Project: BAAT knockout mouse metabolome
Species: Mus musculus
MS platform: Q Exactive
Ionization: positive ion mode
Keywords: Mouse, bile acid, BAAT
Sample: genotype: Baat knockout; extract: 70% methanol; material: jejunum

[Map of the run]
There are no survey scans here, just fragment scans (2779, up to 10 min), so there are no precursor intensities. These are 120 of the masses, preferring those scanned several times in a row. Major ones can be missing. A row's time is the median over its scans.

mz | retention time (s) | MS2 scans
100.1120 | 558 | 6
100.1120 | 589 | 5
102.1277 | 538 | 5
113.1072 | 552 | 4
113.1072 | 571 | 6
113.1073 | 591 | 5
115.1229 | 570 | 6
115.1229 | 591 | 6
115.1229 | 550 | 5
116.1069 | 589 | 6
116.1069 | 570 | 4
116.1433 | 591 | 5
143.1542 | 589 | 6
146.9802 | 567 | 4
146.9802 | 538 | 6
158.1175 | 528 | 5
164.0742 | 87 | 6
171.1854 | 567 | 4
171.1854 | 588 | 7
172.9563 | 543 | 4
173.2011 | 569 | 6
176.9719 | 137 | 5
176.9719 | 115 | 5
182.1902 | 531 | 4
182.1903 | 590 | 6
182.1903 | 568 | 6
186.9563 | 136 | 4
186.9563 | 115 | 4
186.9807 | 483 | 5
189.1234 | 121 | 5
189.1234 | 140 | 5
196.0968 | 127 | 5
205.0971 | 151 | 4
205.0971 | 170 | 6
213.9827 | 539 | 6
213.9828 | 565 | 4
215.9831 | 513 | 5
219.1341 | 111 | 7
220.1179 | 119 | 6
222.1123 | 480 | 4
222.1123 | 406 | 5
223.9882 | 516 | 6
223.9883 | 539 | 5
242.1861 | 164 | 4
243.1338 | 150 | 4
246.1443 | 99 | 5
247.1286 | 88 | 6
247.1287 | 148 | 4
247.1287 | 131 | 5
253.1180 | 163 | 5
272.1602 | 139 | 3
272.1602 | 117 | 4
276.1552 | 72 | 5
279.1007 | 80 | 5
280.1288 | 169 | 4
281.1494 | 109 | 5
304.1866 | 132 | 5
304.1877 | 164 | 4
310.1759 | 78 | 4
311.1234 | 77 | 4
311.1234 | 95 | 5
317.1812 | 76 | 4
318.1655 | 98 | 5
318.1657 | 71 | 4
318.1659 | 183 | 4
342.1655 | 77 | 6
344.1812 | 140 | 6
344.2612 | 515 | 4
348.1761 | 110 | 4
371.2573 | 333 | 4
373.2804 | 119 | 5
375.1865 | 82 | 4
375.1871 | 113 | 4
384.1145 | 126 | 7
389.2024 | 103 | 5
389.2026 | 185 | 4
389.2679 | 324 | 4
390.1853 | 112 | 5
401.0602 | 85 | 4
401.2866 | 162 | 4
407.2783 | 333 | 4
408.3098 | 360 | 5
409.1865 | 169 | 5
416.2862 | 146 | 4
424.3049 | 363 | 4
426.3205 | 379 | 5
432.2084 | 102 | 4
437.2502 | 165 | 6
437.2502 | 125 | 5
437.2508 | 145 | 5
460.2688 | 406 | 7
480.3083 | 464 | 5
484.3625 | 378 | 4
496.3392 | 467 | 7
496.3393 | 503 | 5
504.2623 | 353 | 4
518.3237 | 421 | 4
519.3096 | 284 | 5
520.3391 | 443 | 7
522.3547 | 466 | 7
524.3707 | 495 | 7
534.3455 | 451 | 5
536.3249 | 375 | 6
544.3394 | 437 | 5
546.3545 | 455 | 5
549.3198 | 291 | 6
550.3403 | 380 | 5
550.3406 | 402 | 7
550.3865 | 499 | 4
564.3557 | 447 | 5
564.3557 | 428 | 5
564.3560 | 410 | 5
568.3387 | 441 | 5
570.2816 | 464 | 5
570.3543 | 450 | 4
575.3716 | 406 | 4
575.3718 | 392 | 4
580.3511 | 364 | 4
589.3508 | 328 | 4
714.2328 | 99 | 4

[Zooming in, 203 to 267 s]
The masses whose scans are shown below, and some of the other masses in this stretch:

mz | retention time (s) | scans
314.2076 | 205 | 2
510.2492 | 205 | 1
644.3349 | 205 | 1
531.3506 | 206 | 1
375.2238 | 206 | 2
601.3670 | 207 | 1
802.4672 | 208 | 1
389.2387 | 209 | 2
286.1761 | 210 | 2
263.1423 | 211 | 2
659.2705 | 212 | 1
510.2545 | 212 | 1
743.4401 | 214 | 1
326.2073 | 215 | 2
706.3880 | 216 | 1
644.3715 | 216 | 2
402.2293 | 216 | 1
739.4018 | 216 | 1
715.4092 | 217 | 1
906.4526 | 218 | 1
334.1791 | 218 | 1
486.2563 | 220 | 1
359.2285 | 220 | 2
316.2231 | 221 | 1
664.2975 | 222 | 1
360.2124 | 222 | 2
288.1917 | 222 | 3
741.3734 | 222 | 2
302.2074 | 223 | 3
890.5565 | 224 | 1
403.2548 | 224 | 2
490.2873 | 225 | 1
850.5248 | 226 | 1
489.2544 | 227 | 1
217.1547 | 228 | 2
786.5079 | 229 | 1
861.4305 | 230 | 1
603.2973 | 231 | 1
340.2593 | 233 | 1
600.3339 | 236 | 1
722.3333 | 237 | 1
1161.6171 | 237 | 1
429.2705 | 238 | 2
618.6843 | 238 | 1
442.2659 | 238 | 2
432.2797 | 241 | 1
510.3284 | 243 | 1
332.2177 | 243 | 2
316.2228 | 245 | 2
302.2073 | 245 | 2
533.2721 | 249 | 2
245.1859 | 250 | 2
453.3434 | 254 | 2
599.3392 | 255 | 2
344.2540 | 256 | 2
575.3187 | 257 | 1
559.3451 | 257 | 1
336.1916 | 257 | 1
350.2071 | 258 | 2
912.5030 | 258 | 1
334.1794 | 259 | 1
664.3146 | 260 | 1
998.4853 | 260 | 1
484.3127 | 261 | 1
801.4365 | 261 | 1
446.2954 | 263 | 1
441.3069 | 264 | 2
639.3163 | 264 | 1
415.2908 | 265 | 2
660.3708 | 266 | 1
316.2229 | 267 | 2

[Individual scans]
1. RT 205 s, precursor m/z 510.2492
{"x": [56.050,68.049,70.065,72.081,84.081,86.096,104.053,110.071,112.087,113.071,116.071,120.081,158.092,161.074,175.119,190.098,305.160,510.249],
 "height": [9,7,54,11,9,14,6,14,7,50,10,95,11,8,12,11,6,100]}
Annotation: Fragments with one fitting formula: 120.081 C8H10N+, 113.071 C5H9N2O+, 110.071 C5H8N3+, 86.096 C5H12N+, 70.065 C4H8N+. Commonly read as 120.081 (phenylalanine immonium), 70.065 (proline immonium), though other structures fit. Tentative formulas, best first: C30H32N5O3+, score 0.42; C22H36N7O5S+, score 0.15. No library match.

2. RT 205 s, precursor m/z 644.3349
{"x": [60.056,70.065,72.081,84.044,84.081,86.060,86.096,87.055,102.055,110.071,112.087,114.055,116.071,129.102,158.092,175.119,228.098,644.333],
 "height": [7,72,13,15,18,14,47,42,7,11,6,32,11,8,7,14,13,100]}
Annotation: Assigned product ions: 114.055 C5H8NO2+, 87.055 C3H7N2O+, 86.096 C5H12N+, 84.081 C5H10N+, 84.044 C4H6NO+, 70.065 C4H8N+. Best ion formula, uncertain: C26H46N9O10+. Confidence 0.77.

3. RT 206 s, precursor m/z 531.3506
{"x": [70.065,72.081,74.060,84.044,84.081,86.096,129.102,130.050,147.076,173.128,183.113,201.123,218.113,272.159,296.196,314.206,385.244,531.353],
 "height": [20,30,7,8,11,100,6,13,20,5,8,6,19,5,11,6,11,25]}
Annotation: Ion C24H47N6O7+, likely [M+H]+ of C24H46N6O7; structure open. Confidence 0.89. Class: Polypeptides. A better scan would help confirm this.

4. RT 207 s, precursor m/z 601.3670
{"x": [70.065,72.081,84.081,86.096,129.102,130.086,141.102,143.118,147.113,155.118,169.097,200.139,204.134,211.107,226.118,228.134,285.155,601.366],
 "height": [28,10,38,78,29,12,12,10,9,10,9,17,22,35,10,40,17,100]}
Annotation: Peaks explained: 228.134 C10H18N3O3+, 211.107 C10H15N2O3+, 86.096 C5H12N+, 84.081 C5H10N+. Ion C26H49N8O8+, likely [M+H]+ of C26H48N8O8; structure open. Confidence 0.85.

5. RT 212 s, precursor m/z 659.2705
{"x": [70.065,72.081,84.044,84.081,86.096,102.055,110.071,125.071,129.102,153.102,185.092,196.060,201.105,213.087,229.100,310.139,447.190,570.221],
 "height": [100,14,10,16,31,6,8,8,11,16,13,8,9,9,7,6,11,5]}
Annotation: Assigned product ions: 153.102 C8H13N2O+, 86.096 C5H12N+, 84.081 C5H10N+, 70.065 C4H8N+. Ion C27H43N6O11S+, likely [M+H]+ of C27H42N6O11S; structure open. Confidence 0.89.
Structure candidates for C27H42N6O11S [M+H]+, most likely first:
  CSCCC(NC(=O)C1CCCN1C(=O)C(CC(=O)O)NC(=O)C1CCCN1)C(=O)NC(CCC(=O)O)C(=O)NC(C)C(=O)O (in silico) (5%)
  CSCCC(NC(=O)C1CCCN1C(=O)C1CCCN1C(=O)C(N)CC(=O)O)C(=O)NC(CCC(=O)O)C(=O)NC(C)C(=O)O (in silico) (5%)
  none of these (90%)

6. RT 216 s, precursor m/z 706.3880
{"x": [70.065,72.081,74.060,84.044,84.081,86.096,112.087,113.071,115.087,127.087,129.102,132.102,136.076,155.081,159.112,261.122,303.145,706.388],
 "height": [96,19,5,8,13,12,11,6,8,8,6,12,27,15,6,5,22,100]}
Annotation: Best ion formula, uncertain: C32H52N9O9+. This ion alone may not settle the call. Confidence 0.70.

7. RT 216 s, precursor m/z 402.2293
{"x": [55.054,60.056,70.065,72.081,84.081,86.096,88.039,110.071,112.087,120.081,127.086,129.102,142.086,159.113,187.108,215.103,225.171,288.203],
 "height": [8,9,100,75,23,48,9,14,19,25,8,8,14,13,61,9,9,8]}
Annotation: Fragments with one fitting formula: 120.081 C8H10N+, 86.096 C5H12N+, 84.081 C5H10N+, 72.081 C4H10N+, 70.065 C4H8N+. Commonly read as 120.081 (phenylalanine immonium), 86.096 (leucine or isoleucine immonium), 84.081 (lysine or pipecolate immonium), though other structures fit. Formula: undetermined. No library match.

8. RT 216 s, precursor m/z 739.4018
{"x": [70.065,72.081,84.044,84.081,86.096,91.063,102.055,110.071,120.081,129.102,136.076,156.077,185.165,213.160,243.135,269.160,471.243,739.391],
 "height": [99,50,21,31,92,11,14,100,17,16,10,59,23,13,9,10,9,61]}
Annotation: Fragments with one fitting formula: 156.077 C6H10N3O2+, 110.071 C5H8N3+, 86.096 C5H12N+, 72.081 C4H10N+, 70.065 C4H8N+. Commonly read as 110.071 (histidine immonium), 86.096 (leucine or isoleucine immonium), 70.065 (proline immonium), though other structures fit. Tentative formulas, best first: C38H55N6O9+, score 0.09. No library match.

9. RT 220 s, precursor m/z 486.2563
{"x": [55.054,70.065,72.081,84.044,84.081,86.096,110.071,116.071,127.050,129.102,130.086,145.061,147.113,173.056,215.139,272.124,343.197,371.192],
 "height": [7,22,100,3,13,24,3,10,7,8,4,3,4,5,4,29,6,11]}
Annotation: Assigned ions: 272.124 C11H18N3O5+, 86.096 C5H12N+, 72.081 C4H10N+. Best ion formula, uncertain: C21H36N5O8+. Confidence 0.59.
Structure candidates for C21H35N5O8 [M+H]+, most likely first:
  CC(C)C(NC(=O)C(CC(=O)O)NC(=O)CN)C(=O)NC(C(=O)N1CCCC1C(=O)O)C(C)C (in silico) (11%)
  none of these (89%)

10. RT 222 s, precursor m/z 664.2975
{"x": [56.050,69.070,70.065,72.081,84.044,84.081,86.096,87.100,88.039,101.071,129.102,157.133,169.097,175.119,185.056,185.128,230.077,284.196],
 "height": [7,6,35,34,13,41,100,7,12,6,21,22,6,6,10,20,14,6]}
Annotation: Best ion formula, uncertain: C26H46N7O11S+. A better scan would help confirm this. Confidence 0.84.

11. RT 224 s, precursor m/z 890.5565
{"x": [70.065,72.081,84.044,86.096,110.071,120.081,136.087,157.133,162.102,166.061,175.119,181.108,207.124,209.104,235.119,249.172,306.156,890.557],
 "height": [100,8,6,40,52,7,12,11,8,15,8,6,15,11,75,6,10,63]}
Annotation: Fragments: 235.119 C11H15N4O2+, 70.065 C4H8N+. Best ion formula, uncertain: C41H72N13O9+. Confidence 0.81.

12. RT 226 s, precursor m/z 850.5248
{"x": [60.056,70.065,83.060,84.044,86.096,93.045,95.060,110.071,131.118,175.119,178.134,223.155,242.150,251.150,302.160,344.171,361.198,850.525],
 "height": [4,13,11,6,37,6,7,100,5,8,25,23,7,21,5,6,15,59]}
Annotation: Fragments with one fitting formula: 110.071 C5H8N3+, 95.060 C5H7N2+, 86.096 C5H12N+, 83.060 C4H7N2+, 70.065 C4H8N+. Commonly read as 110.071 (histidine immonium), 86.096 (leucine or isoleucine immonium), though other structures fit. Formula: undetermined. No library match.

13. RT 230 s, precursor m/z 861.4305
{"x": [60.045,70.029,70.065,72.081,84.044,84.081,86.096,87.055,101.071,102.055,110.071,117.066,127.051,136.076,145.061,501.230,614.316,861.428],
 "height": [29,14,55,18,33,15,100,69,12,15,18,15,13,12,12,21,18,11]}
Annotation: Fragments with one fitting formula: 87.055 C3H7N2O+, 86.096 C5H12N+, 84.044 C4H6NO+, 70.065 C4H8N+, 60.045 C2H6NO+. Commonly read as 86.096 (leucine or isoleucine immonium), 84.044 (glutamate or glutamine fragment), 70.065 (proline immonium), though other structures fit. Formula: undetermined. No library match.

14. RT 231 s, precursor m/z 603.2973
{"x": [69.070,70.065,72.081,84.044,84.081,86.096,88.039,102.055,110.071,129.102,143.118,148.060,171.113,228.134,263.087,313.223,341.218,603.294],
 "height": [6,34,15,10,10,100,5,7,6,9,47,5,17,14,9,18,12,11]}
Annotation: Peaks explained: 313.223 C15H29N4O3+, 143.118 C7H15N2O+, 86.096 C5H12N+, 70.065 C4H8N+. Best ion formula, uncertain: C25H43N6O11+. Confidence 0.71.

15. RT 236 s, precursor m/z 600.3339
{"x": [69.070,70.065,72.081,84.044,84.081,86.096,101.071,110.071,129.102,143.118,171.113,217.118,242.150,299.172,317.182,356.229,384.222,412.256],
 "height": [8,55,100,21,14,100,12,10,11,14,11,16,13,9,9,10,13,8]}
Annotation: Best ion formula, uncertain: C26H46N7O9+. This ion alone may not settle the call. Confidence 0.77.

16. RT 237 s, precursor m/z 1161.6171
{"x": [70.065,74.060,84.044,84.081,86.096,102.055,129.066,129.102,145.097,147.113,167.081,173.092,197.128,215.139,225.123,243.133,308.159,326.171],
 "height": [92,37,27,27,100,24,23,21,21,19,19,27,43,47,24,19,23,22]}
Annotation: Fragments: 215.139 C10H19N2O3+, 86.096 C5H12N+, 70.065 C4H8N+. Best ion formula, uncertain: C50H89N12O17S+. Confidence 0.53.

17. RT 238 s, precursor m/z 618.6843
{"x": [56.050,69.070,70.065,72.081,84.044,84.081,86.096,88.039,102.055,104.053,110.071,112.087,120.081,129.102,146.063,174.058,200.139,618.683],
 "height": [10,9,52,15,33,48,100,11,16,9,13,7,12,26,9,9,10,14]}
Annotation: Fragments with one fitting formula: 129.102 C6H13N2O+, 86.096 C5H12N+, 84.081 C5H10N+, 84.044 C4H6NO+, 70.065 C4H8N+. Commonly read as 86.096 (leucine or isoleucine immonium), 84.081 (lysine or pipecolate immonium), 84.044 (glutamate or glutamine fragment), though other structures fit. Formula: undetermined. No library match.

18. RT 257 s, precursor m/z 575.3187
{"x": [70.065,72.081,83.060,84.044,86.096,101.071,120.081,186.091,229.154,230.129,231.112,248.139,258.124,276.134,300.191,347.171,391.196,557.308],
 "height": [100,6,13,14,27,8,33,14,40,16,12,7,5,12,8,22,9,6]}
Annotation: Ion C28H43N6O7+, likely [M+H]+ of C28H42N6O7; structure open. Confidence 0.97. Class: Polypeptides.

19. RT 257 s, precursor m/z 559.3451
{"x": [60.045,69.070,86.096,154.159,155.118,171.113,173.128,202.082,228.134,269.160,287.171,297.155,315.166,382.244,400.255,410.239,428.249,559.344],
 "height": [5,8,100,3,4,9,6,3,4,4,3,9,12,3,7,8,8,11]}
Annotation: Peaks explained: 428.249 C19H34N5O6+, 410.239 C19H32N5O5+, 315.166 C13H23N4O5+, 171.113 C8H15N2O2+, 86.096 C5H12N+, 69.070 C5H9+. Ion C25H47N6O8+, likely [M+H]+ of C25H46N6O8; structure open. Confidence 0.98.

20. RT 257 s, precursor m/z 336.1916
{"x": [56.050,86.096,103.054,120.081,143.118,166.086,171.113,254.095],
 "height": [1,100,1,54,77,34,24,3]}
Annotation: Peaks explained: 171.113 C8H15N2O2+, 166.086 C9H12NO2+, 143.118 C7H15N2O+, 120.081 C8H10N+, 86.096 C5H12N+. Ion C17H26N3O4+, likely [M+H]+ of C17H25N3O4; structure open. Confidence 0.99.
Structure candidates for C17H25N3O4 [M+H]+, most likely first:
  Gly-Leu-Phe, CC(C)CC(NC(=O)CN)C(=O)NC(Cc1ccccc1)C(=O)O (20%)
  Leu-Gly-Phe, CC(C)CC(N)C(=O)NCC(=O)NC(Cc1ccccc1)C(=O)O (5%)
  Val-Ala-Phe, CC(NC(=O)C(N)C(C)C)C(=O)NC(Cc1ccccc1)C(=O)O (4%)
  none of these (71%)

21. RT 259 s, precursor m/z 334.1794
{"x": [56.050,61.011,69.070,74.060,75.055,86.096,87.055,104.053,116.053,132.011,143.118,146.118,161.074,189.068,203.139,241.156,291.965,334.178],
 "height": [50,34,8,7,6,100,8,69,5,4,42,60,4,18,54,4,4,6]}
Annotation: Assigned ions: 203.139 C9H19N2O3+, 146.118 C7H16NO2+, 143.118 C7H15N2O+, 104.053 C4H10NS+, 86.096 C5H12N+, 56.050 C3H6N+. Ion C14H28N3O4S+, likely [M+H]+ of C14H27N3O4S; structure open. Confidence 0.99.
Structure candidates for C14H27N3O4S [M+H]+, most likely first:
  COC(=O)C(CC(C)C)NC(=O)CNC(=O)C(N)CCSC (in silico) (12%)
  CCC(C)C(NC(=O)CNC(=O)C(N)CCSC)C(=O)OC (in silico) (6%)
  none of these (82%)

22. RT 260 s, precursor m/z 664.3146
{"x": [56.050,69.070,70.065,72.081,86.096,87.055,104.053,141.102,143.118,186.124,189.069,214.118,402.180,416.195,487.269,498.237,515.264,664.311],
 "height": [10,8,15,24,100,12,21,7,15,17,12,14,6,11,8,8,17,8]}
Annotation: Assigned ions: 86.096 C5H12N+, 72.081 C4H10N+. Ion C27H50N7O8S2+, likely [M+H]+ of C27H49N7O8S2; structure open. Confidence 0.90.
Structure candidates for C27H49N7O8S2 [M+H]+, most likely first:
  CCC(C)C(NC(=O)CNC(=O)C(N)CCSC)C(=O)NC(CC(N)=O)C(=O)NC(C(=O)NC(CCSC)C(=O)O)C(C)C (in silico) (12%)
  none of these (88%)

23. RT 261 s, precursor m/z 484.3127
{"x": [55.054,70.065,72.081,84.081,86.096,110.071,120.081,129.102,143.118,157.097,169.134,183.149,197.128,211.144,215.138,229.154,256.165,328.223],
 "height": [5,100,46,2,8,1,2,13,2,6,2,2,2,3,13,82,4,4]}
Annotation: Assigned product ions: 229.154 C11H21N2O3+, 215.138 C10H19N2O3+, 129.102 C6H13N2O+, 86.096 C5H12N+, 72.081 C4H10N+, 70.065 C4H8N+. Ion C23H42N5O6+, likely [M+H]+ of C23H41N5O6; structure open. Confidence 0.99. Class: Polypeptides.

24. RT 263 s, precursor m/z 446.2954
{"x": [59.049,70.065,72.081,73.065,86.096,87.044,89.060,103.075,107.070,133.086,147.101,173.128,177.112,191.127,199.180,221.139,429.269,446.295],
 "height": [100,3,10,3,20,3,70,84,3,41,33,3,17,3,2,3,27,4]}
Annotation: Ion formula C19H44NO10+; adduct and structure open. Confidence 1.00.

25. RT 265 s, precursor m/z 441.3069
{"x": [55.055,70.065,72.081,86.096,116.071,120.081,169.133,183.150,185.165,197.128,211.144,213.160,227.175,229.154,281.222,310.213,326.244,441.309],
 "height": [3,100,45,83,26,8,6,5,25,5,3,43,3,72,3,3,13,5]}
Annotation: Fragments: 86.096 C5H12N+, 70.065 C4H8N+. Ion C22H41N4O5+, likely [M+H]+ of C22H40N4O5; structure open. Confidence 1.00. Class: Polypeptides.

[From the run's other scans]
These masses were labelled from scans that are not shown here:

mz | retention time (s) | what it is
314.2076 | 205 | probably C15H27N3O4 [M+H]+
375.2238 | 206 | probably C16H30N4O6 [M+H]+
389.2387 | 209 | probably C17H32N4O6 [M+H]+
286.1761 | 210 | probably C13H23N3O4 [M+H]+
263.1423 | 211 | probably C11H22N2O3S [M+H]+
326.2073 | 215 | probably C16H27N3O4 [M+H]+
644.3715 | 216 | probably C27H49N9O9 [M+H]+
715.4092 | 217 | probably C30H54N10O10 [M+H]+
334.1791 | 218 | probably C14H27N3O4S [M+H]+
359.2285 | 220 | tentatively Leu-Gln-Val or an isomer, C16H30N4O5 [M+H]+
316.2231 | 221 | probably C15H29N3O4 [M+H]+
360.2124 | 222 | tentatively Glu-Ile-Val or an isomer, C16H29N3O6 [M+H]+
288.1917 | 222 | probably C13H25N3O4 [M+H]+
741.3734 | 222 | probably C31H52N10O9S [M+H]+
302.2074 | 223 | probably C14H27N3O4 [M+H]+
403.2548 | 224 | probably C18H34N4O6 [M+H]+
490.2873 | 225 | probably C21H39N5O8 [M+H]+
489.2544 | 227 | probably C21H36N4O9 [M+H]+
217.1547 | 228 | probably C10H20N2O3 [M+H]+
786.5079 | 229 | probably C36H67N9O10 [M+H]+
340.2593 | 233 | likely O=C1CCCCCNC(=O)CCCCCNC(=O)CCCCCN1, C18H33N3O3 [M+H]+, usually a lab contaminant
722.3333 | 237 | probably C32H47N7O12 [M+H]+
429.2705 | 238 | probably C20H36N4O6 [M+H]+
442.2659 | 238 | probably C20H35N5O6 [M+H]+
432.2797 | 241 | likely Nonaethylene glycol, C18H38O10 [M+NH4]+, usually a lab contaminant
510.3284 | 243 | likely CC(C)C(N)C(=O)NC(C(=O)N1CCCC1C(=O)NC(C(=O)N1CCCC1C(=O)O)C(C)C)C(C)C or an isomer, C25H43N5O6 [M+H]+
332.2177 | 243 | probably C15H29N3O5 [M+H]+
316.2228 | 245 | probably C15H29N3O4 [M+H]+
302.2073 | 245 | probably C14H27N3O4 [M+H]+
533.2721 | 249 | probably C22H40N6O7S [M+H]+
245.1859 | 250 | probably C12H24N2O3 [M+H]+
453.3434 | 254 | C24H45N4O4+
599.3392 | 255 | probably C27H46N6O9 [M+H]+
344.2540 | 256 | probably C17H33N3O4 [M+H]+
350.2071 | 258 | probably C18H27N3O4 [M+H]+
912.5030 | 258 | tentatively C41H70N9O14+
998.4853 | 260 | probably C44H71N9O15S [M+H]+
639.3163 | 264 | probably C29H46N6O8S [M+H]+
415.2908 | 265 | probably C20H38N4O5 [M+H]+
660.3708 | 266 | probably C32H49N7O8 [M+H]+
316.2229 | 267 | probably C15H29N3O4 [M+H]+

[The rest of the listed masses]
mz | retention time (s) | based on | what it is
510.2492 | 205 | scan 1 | unlabelled
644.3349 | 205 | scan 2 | tentatively C26H46N9O10+
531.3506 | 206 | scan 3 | probably C24H46N6O7 [M+H]+
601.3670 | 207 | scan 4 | probably C26H48N8O8 [M+H]+
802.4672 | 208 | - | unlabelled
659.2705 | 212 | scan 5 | probably C27H42N6O11S [M+H]+
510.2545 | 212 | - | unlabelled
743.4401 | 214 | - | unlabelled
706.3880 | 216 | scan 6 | tentatively C32H52N9O9+
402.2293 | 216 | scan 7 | unlabelled
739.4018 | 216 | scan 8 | unlabelled
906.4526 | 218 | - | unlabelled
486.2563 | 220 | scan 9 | tentatively C21H36N5O8+
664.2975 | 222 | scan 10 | tentatively C26H46N7O11S+
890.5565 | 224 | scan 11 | tentatively C41H72N13O9+
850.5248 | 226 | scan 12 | unlabelled
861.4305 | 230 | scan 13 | unlabelled
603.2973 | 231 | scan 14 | tentatively C25H43N6O11+
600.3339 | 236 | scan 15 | tentatively C26H46N7O9+
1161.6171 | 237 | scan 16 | tentatively C50H89N12O17S+
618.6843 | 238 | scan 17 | unlabelled
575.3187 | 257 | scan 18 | probably C28H42N6O7 [M+H]+
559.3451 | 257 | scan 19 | probably C25H46N6O8 [M+H]+
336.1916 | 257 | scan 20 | probably C17H25N3O4 [M+H]+
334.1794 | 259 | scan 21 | probably C14H27N3O4S [M+H]+
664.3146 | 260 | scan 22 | probably C27H49N7O8S2 [M+H]+
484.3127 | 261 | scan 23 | probably C23H41N5O6 [M+H]+
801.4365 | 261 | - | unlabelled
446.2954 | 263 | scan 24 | C19H44NO10+, in a PEG-type series, so probably a contaminant
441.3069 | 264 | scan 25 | probably C22H40N4O5 [M+H]+